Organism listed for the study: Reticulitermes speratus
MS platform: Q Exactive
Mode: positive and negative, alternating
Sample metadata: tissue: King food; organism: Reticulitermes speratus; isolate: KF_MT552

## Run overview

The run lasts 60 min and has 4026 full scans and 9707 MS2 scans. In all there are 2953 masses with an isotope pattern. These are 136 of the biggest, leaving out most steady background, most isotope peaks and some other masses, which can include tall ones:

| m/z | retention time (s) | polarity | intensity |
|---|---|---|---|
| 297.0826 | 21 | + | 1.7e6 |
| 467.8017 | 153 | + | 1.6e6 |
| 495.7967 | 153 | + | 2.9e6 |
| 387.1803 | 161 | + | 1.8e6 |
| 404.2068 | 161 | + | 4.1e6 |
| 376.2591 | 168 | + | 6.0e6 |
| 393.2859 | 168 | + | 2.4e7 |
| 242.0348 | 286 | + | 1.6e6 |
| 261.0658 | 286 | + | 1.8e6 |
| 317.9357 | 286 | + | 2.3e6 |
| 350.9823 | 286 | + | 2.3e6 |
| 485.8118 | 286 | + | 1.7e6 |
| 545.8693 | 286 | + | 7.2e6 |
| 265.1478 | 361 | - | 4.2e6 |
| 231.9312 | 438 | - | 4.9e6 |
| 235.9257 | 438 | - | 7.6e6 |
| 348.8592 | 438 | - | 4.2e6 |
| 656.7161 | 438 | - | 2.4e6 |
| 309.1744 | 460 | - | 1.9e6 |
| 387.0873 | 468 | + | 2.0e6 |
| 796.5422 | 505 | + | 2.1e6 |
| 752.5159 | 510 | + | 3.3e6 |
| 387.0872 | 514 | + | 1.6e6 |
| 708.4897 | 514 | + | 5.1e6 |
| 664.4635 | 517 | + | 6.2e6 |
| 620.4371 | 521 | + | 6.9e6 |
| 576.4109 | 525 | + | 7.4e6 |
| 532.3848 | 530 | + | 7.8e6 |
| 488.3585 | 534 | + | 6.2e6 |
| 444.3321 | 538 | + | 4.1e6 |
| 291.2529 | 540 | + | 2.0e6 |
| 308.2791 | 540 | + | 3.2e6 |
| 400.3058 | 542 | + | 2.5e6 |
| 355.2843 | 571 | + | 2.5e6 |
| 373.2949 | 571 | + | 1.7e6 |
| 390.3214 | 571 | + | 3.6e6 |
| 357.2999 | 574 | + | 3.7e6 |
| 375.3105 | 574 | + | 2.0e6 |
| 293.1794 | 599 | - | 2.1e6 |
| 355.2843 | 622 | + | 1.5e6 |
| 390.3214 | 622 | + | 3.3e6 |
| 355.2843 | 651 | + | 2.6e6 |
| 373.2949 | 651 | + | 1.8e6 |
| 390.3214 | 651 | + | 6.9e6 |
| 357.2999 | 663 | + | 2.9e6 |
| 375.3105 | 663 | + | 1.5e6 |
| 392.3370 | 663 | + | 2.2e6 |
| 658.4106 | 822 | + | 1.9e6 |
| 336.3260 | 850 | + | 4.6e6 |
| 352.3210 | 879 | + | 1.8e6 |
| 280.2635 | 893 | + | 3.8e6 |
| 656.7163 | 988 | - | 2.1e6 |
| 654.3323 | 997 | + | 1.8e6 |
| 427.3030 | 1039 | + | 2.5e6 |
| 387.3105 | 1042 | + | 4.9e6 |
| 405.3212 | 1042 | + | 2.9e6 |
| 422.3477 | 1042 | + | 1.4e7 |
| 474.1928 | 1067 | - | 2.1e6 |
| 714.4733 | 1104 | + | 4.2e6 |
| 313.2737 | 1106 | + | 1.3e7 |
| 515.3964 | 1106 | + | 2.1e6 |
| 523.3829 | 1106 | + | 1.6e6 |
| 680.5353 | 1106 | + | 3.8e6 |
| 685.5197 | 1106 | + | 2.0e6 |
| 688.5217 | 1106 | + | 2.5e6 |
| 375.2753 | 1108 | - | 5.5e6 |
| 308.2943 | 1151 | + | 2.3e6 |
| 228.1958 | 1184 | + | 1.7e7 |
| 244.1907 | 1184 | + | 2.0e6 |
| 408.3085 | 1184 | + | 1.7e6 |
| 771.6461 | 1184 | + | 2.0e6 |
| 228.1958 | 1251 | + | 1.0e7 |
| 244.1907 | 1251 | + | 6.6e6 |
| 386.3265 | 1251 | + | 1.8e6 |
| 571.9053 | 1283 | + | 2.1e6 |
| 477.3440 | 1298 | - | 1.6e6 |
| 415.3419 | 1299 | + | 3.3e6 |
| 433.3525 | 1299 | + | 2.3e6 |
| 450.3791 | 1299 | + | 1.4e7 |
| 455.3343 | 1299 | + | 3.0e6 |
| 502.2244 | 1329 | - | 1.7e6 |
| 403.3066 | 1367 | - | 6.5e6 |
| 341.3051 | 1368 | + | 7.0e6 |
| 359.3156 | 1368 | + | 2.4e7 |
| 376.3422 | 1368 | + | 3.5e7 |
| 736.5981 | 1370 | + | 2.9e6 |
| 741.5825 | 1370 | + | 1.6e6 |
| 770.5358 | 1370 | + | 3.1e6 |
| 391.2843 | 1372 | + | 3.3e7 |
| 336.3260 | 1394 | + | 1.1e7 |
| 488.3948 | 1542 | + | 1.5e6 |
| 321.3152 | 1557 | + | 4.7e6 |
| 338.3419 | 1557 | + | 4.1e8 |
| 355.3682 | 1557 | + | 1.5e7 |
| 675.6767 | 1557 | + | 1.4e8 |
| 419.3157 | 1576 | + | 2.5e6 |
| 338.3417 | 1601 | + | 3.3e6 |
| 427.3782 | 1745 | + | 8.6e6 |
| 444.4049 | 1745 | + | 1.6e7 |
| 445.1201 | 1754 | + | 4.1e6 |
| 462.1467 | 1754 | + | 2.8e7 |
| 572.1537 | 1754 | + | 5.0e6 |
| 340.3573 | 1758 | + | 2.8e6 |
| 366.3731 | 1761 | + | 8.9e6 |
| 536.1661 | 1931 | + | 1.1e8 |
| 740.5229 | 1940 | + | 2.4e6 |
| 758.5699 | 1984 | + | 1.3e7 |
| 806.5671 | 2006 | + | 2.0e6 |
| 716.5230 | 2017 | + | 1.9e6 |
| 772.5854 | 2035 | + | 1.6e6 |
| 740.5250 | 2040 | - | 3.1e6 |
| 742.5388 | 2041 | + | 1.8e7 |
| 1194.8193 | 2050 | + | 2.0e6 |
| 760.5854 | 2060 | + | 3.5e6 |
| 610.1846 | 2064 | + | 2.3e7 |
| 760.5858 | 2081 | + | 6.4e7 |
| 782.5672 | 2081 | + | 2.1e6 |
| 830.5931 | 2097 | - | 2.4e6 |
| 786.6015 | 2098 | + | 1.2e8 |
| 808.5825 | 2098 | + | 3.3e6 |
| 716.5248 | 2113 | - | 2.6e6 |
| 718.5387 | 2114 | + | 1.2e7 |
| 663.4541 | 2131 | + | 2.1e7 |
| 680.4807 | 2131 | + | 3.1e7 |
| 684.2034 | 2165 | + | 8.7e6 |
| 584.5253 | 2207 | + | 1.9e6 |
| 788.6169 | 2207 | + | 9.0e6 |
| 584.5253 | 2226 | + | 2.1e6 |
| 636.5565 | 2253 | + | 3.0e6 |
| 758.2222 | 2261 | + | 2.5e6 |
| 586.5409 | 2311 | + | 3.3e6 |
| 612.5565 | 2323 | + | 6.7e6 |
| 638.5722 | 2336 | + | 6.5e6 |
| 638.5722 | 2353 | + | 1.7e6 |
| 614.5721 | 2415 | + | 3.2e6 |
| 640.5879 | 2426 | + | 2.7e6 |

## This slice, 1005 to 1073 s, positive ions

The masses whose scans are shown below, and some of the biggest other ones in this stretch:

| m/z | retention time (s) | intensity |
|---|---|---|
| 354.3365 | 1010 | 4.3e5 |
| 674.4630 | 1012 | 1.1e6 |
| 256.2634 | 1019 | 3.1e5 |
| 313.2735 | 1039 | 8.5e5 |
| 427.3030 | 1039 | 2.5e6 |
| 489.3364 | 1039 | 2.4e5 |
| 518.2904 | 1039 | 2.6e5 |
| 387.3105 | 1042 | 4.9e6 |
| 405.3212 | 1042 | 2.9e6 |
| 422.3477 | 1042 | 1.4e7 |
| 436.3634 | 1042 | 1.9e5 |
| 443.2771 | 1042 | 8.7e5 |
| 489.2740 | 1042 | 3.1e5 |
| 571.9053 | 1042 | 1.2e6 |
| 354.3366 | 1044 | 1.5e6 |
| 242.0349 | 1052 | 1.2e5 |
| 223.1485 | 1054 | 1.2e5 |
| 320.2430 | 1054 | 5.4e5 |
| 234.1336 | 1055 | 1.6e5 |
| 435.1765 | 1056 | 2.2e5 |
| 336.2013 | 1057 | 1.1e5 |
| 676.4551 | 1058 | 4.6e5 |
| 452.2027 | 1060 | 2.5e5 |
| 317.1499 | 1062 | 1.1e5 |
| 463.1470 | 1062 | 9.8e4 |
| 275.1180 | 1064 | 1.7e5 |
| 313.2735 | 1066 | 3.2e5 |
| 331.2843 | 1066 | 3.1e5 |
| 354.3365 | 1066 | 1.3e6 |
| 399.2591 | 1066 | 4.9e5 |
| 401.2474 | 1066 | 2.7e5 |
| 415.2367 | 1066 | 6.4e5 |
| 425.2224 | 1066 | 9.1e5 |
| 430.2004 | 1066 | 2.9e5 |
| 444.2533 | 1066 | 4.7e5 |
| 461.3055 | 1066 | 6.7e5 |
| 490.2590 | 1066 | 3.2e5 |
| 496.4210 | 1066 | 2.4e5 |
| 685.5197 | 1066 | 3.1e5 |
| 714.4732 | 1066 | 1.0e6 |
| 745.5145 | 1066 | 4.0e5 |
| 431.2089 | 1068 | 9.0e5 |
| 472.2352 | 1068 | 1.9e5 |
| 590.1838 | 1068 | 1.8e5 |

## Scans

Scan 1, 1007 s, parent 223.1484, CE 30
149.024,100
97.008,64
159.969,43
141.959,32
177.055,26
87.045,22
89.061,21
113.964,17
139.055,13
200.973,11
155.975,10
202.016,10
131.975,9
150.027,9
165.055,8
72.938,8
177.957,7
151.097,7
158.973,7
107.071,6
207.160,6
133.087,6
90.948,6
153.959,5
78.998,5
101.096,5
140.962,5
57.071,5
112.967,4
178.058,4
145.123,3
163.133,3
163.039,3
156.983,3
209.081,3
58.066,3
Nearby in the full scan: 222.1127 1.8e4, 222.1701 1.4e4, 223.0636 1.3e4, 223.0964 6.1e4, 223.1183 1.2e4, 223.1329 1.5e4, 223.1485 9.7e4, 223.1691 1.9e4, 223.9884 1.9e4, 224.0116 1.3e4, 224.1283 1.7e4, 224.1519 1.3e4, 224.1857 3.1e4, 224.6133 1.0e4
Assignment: Formula: undetermined. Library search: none. The spectrum may be mixed.

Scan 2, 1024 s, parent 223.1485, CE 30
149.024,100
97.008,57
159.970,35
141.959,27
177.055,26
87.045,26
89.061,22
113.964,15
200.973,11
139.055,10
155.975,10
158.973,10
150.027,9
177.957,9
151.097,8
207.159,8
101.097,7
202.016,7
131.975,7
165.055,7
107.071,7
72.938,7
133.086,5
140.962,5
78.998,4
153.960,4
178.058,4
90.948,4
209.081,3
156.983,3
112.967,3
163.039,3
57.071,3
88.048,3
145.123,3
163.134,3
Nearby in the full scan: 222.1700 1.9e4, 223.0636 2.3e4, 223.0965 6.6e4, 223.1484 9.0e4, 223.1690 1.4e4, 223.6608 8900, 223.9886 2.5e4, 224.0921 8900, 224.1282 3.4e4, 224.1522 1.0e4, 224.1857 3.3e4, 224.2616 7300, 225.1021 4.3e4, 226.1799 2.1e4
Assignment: Formula: undetermined. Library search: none. The spectrum may be mixed.

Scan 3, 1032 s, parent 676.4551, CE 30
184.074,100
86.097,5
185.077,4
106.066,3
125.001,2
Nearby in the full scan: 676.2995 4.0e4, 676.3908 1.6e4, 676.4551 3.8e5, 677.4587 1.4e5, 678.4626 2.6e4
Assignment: Ion formula probably C35H67NO9P+.
Fragment ions: 184.074: C5H15NO4P+; 86.097: C5H12N+

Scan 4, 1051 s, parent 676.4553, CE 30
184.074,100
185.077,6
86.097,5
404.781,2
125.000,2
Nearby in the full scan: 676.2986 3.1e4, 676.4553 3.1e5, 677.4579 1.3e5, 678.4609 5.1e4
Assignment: Likely formula C35H66NO9P ([M+H]+, ion C35H67NO9P+). Confidence 0.87. Likely class: Glycerophospholipids.
Fragment ions: 184.074: C5H15NO4P+; 86.097: C5H12N+

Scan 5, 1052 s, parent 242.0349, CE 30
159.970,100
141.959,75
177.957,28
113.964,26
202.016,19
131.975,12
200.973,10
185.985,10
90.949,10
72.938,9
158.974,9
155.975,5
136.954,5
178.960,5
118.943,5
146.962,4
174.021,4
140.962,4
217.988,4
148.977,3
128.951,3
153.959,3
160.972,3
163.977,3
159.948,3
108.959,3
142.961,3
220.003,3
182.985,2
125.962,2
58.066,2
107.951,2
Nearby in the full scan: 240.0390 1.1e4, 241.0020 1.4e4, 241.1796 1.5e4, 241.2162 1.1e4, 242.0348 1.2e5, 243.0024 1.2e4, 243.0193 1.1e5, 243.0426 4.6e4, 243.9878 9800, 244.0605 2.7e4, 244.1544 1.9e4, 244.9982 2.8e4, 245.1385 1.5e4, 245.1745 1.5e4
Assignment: Likely inorganic or metal-containing ion. Confidence 0.80.

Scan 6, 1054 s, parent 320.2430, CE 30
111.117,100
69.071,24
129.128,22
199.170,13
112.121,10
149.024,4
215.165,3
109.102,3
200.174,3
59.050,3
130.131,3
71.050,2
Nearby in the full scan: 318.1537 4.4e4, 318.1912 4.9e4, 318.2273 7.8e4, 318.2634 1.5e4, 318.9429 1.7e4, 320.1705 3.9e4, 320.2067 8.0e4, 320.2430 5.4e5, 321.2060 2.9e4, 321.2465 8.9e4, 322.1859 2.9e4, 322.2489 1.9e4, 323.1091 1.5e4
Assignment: Likely formula C16H30O5 ([M+NH4]+, ion C16H34NO5+). Confidence 0.95.
Fragment ions: 199.170: C12H23O2+; 129.128: C8H17O+; 111.117: C8H15+; 69.071: C5H9+

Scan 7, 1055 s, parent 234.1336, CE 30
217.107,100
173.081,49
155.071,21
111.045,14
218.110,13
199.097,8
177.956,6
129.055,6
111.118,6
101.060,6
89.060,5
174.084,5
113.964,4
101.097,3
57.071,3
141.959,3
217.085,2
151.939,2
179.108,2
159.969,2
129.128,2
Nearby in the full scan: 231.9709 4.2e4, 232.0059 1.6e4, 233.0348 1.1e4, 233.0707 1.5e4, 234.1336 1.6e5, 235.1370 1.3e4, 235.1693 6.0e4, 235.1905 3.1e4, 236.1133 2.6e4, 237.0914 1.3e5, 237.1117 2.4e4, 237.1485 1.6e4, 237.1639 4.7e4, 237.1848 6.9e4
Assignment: Ion formula C10H20NO5+; adduct and structure open. Confidence 1.00.
Fragment ions: 217.107: C10H17O5+ (loss of NH3); 199.097: C10H15O4+ (loss of H2O + NH3); 173.081: C8H13O4+ (loss of C2H7NO); 155.071: C8H11O3+; 129.055: C6H9O3+; 111.118: C8H15+; 111.045: C6H7O2+; 101.060: C5H9O2+; 89.060: C4H9O2+

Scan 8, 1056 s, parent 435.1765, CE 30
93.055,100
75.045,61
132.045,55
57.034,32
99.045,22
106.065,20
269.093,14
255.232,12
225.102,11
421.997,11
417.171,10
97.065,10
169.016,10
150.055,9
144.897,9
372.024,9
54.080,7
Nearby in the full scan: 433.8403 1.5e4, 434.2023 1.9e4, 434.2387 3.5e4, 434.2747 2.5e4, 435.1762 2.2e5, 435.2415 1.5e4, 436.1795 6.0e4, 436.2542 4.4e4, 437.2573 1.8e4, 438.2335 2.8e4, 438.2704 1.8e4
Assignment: Ion formula probably C21H27N2O8+. Confidence 0.63.
Fragment ions: 269.093: C15H13N2O3+; 150.055: C8H8NO2+; 132.045: C8H6NO+; 106.065: C7H8N+; 99.045: C5H7O2+; 97.065: C6H9O+; 93.055: C3H9O3+; 75.045: C3H7O2+; 57.034: C3H5O+
Ranked candidates for C21H26N2O8 [M+H]+: O=C(Nc1ccc(Cc2ccc(NC(=O)OCC(O)CO)cc2)cc1)OCC(O)CO (in silico) (0.18); something else (0.82)

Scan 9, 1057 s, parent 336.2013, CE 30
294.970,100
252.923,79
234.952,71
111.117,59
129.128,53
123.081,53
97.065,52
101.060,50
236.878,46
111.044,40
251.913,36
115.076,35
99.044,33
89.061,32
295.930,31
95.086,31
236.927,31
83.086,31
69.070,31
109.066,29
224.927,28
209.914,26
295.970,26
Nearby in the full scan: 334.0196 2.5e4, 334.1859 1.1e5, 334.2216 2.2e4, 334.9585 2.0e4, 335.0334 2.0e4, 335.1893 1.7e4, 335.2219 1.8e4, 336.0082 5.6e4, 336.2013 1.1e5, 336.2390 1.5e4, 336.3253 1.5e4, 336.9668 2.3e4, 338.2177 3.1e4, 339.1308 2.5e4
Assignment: Ion formula probably C15H30NO7+. This spectrum alone may not be enough to confirm it. Confidence 0.66.
Fragment ions: 129.128: C8H17O+; 123.081: C8H11O+; 115.076: C6H11O2+; 111.117: C8H15+; 111.044: C6H7O2+; 109.066: C7H9O+; 101.060: C5H9O2+; 99.044: C5H7O2+; 97.065: C6H9O+; 95.086: C7H11+; 89.061: C4H9O2+; 83.086: C6H11+; 69.070: C5H9+

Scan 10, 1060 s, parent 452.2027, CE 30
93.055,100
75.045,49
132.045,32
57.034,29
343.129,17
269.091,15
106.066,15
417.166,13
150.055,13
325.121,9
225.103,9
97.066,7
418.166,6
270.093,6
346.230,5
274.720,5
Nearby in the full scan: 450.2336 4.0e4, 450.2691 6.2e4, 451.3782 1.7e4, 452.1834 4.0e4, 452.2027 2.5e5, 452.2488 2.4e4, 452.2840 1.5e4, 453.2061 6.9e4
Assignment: Likely formula C21H26N2O8 ([M+NH4]+, ion C21H30N3O8+). Confidence 0.95. Likely class: Benzene and substituted derivatives.
Fragment ions: 417.166: C21H25N2O7+ (loss of H2O + NH3); 343.129: C18H19N2O5+; 225.103: C14H13N2O+; 150.055: C8H8NO2+; 132.045: C8H6NO+; 106.066: C7H8N+; 97.066: C6H9O+; 93.055: C3H9O3+; 75.045: C3H7O2+; 57.034: C3H5O+
Ranked candidates for C21H26N2O8 [M+NH4]+: O=C(Nc1ccc(Cc2ccc(NC(=O)OCC(O)CO)cc2)cc1)OCC(O)CO (in silico) (0.21); O=C(Nc1ccc(Cc2ccc(NC(=O)OC(CO)CO)cc2)cc1)OC(CO)CO (0.06); something else (0.73)

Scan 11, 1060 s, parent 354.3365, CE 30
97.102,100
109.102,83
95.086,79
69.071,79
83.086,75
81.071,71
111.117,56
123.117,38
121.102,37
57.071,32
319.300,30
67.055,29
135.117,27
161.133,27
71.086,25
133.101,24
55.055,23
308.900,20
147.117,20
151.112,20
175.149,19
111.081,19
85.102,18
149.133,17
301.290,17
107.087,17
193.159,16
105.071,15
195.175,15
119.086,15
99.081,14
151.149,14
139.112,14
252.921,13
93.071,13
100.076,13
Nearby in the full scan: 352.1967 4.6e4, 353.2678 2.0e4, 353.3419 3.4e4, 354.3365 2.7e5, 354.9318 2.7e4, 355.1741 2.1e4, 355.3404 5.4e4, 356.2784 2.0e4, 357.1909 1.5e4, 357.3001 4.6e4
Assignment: Ion formula C22H44NO2+; adduct and structure open. Confidence 1.00.
Fragment ions: 319.300: C22H39O+ (loss of H2O + NH3); 301.290: C22H37+ (loss of 2 H2O + NH3); 195.175: C13H23O+; 193.159: C13H21O+; 175.149: C13H19+; 161.133: C12H17+; 151.149: C11H19+; 151.112: C10H15O+; 149.133: C11H17+; 147.117: C11H15+; 139.112: C9H15O+; 135.117: C10H15+; 133.101: C10H13+; 123.117: C9H15+; 121.102: C9H13+; 119.086: C9H11+; 111.117: C8H15+; 111.081: C7H11O+; 109.102: C8H13+; 107.087: C8H11+; 105.071: C8H9+; 100.076: C5H10NO+; 99.081: C6H11O+; 97.102: C7H13+; 95.086: C7H11+; 93.071: C7H9+; 85.102: C6H13+; 83.086: C6H11+; 81.071: C6H9+; 71.086: C5H11+; 69.071: C5H9+; 67.055: C5H7+; 57.071: C4H9+; 55.055: C4H7+

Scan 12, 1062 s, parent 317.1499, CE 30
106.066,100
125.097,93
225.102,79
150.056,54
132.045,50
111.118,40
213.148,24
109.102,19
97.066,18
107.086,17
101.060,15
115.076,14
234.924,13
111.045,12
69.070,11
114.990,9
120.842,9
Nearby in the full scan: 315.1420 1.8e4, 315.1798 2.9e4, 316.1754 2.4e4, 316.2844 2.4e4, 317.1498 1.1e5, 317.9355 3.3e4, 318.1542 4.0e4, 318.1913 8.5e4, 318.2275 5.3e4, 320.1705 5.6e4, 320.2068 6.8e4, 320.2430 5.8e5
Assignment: Level 4: C17H21N2O4+.
Fragment ions: 225.102: C14H13N2O+ (loss of C3H8O3); 150.056: C8H8NO2+; 132.045: C8H6NO+; 125.097: C8H13O+; 115.076: C6H11O2+; 111.118: C8H15+; 111.045: C6H7O2+; 109.102: C8H13+; 107.086: C8H11+; 106.066: C7H8N+; 101.060: C5H9O2+; 97.066: C6H9O+; 69.070: C5H9+

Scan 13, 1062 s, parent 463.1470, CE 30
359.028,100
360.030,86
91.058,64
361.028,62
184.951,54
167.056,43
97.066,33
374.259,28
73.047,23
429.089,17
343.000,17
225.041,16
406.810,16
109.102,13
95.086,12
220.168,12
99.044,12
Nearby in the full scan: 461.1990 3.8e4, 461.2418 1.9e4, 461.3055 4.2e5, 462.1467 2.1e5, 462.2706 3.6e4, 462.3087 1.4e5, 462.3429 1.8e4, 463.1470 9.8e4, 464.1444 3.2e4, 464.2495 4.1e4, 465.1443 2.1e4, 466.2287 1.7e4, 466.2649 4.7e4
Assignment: Likely siloxane background ion. Confidence 0.95.

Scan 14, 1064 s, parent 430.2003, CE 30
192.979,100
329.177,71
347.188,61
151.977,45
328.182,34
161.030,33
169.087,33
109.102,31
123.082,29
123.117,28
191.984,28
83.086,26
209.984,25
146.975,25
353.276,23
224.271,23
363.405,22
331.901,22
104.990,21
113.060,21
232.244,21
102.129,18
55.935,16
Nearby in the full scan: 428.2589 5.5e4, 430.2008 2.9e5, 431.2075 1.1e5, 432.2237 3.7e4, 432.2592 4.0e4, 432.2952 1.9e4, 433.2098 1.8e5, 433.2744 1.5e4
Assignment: Formula: undetermined. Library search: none.

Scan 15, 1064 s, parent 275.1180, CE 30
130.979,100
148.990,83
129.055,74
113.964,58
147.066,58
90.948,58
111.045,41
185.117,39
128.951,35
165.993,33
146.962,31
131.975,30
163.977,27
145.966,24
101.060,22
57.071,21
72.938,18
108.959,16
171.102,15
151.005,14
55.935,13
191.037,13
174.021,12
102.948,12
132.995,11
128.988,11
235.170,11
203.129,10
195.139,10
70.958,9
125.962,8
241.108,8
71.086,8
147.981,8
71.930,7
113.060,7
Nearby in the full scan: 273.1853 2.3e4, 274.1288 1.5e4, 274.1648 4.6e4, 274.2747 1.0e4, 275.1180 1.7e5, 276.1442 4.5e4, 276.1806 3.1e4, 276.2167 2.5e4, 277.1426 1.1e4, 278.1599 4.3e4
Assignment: Reads as iron adduct ion (FeC11H25NO3+). Confidence 0.91.

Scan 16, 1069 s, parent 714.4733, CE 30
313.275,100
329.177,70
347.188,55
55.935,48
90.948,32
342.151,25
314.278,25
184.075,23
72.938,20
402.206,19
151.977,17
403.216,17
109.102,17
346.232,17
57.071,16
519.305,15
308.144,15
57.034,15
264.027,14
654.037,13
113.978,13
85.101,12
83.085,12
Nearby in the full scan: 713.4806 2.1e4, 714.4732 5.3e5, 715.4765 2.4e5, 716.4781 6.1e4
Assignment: Formula: undetermined. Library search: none.

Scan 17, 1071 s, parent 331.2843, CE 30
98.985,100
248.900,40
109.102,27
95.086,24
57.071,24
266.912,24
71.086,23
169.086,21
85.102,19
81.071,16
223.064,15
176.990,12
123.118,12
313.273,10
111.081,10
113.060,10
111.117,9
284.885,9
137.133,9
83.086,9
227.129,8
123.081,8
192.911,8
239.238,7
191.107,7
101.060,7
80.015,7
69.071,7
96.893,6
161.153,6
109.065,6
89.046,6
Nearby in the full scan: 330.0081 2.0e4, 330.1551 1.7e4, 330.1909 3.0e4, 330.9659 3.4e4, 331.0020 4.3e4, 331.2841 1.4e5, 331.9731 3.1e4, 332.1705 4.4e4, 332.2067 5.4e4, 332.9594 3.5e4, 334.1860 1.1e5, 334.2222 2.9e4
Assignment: Likely formula C19H38O4 ([M+H]+, ion C19H39O4+). Much of the strong signal is not assigned to this ion.

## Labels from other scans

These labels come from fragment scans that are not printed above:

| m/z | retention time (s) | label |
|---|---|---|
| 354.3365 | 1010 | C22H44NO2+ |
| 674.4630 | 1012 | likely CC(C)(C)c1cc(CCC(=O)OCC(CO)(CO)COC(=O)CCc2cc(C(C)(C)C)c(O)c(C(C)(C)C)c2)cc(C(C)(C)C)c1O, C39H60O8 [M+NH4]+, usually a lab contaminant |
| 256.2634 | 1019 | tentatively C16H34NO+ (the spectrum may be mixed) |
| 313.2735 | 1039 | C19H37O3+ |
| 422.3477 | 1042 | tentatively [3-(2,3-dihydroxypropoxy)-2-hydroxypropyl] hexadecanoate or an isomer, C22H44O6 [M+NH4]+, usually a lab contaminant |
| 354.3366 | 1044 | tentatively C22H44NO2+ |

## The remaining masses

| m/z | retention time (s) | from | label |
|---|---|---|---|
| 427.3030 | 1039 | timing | probably [M+Na]+ of the molecule that gives 422.3477 (C22H44O6), usually a lab contaminant |
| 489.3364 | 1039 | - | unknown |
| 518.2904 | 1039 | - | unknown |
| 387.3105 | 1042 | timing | probably [M+H-H2O]+ of the molecule that gives 422.3477 (C22H44O6), usually a lab contaminant |
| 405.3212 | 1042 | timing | probably [M+H]+ of the molecule that gives 422.3477 (C22H44O6), usually a lab contaminant |
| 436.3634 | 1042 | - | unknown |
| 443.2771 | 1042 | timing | probably [M+K]+ of the molecule that gives 422.3477 (C22H44O6), usually a lab contaminant |
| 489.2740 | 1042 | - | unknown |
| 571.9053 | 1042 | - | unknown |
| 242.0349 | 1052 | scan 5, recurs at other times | probably an inorganic or metal-containing ion (perhaps background, or a peak's tail) |
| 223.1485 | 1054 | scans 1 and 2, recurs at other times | unknown (perhaps background, or a peak's tail) |
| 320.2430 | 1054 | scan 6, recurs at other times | probably C16H30O5 [M+NH4]+ (perhaps background, or a peak's tail) |
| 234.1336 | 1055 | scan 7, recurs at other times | C10H20NO5+ (perhaps background, or a peak's tail) |
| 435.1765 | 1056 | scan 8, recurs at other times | tentatively C21H27N2O8+ (perhaps background, or a peak's tail) |
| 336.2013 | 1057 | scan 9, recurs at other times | tentatively C15H30NO7+ (perhaps background, or a peak's tail) |
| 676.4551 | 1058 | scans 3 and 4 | probably C35H66NO9P [M+H]+ |
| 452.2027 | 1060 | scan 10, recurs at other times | probably C21H26N2O8 [M+NH4]+ (perhaps background, or a peak's tail) |
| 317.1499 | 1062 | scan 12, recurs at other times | C17H21N2O4+ (perhaps background, or a peak's tail) |
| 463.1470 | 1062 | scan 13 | probably a siloxane background ion |
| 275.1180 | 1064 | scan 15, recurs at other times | probably an iron adduct ion (perhaps background, or a peak's tail) |
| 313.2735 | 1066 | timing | probably [M+H-H2O]+ of the molecule that gives 331.2843 (C19H38O4) |
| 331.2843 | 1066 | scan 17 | probably C19H38O4 [M+H]+ (the spectrum may be mixed) |
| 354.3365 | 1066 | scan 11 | C22H44NO2+ |
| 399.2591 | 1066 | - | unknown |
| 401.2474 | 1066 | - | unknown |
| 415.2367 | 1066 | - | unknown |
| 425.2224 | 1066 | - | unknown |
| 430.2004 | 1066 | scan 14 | unknown |
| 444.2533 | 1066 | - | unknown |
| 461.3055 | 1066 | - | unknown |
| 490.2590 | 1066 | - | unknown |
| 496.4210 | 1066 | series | likely an ethoxylated polymer, in a series with steps of C2H4O |
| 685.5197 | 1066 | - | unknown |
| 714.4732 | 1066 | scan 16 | unknown |
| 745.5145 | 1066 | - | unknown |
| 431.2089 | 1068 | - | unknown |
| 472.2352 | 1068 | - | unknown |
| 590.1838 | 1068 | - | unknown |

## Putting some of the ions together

- At 1042 s, 5 masses probably come from one molecule, tentatively [3-(2,3-dihydroxypropoxy)-2-hydroxypropyl] hexadecanoate or an isomer (C22H44O6), usually a lab contaminant: 422.3477 [M+NH4]+, 405.3212 [M+H]+, 427.3030 [M+Na]+, 443.2771 [M+K]+ and 387.3105 [M+H-H2O]+.
- At 1066 s, 2 masses probably come from one molecule, C19H38O4: 331.2843 [M+H]+ and 313.2735 [M+H-H2O]+.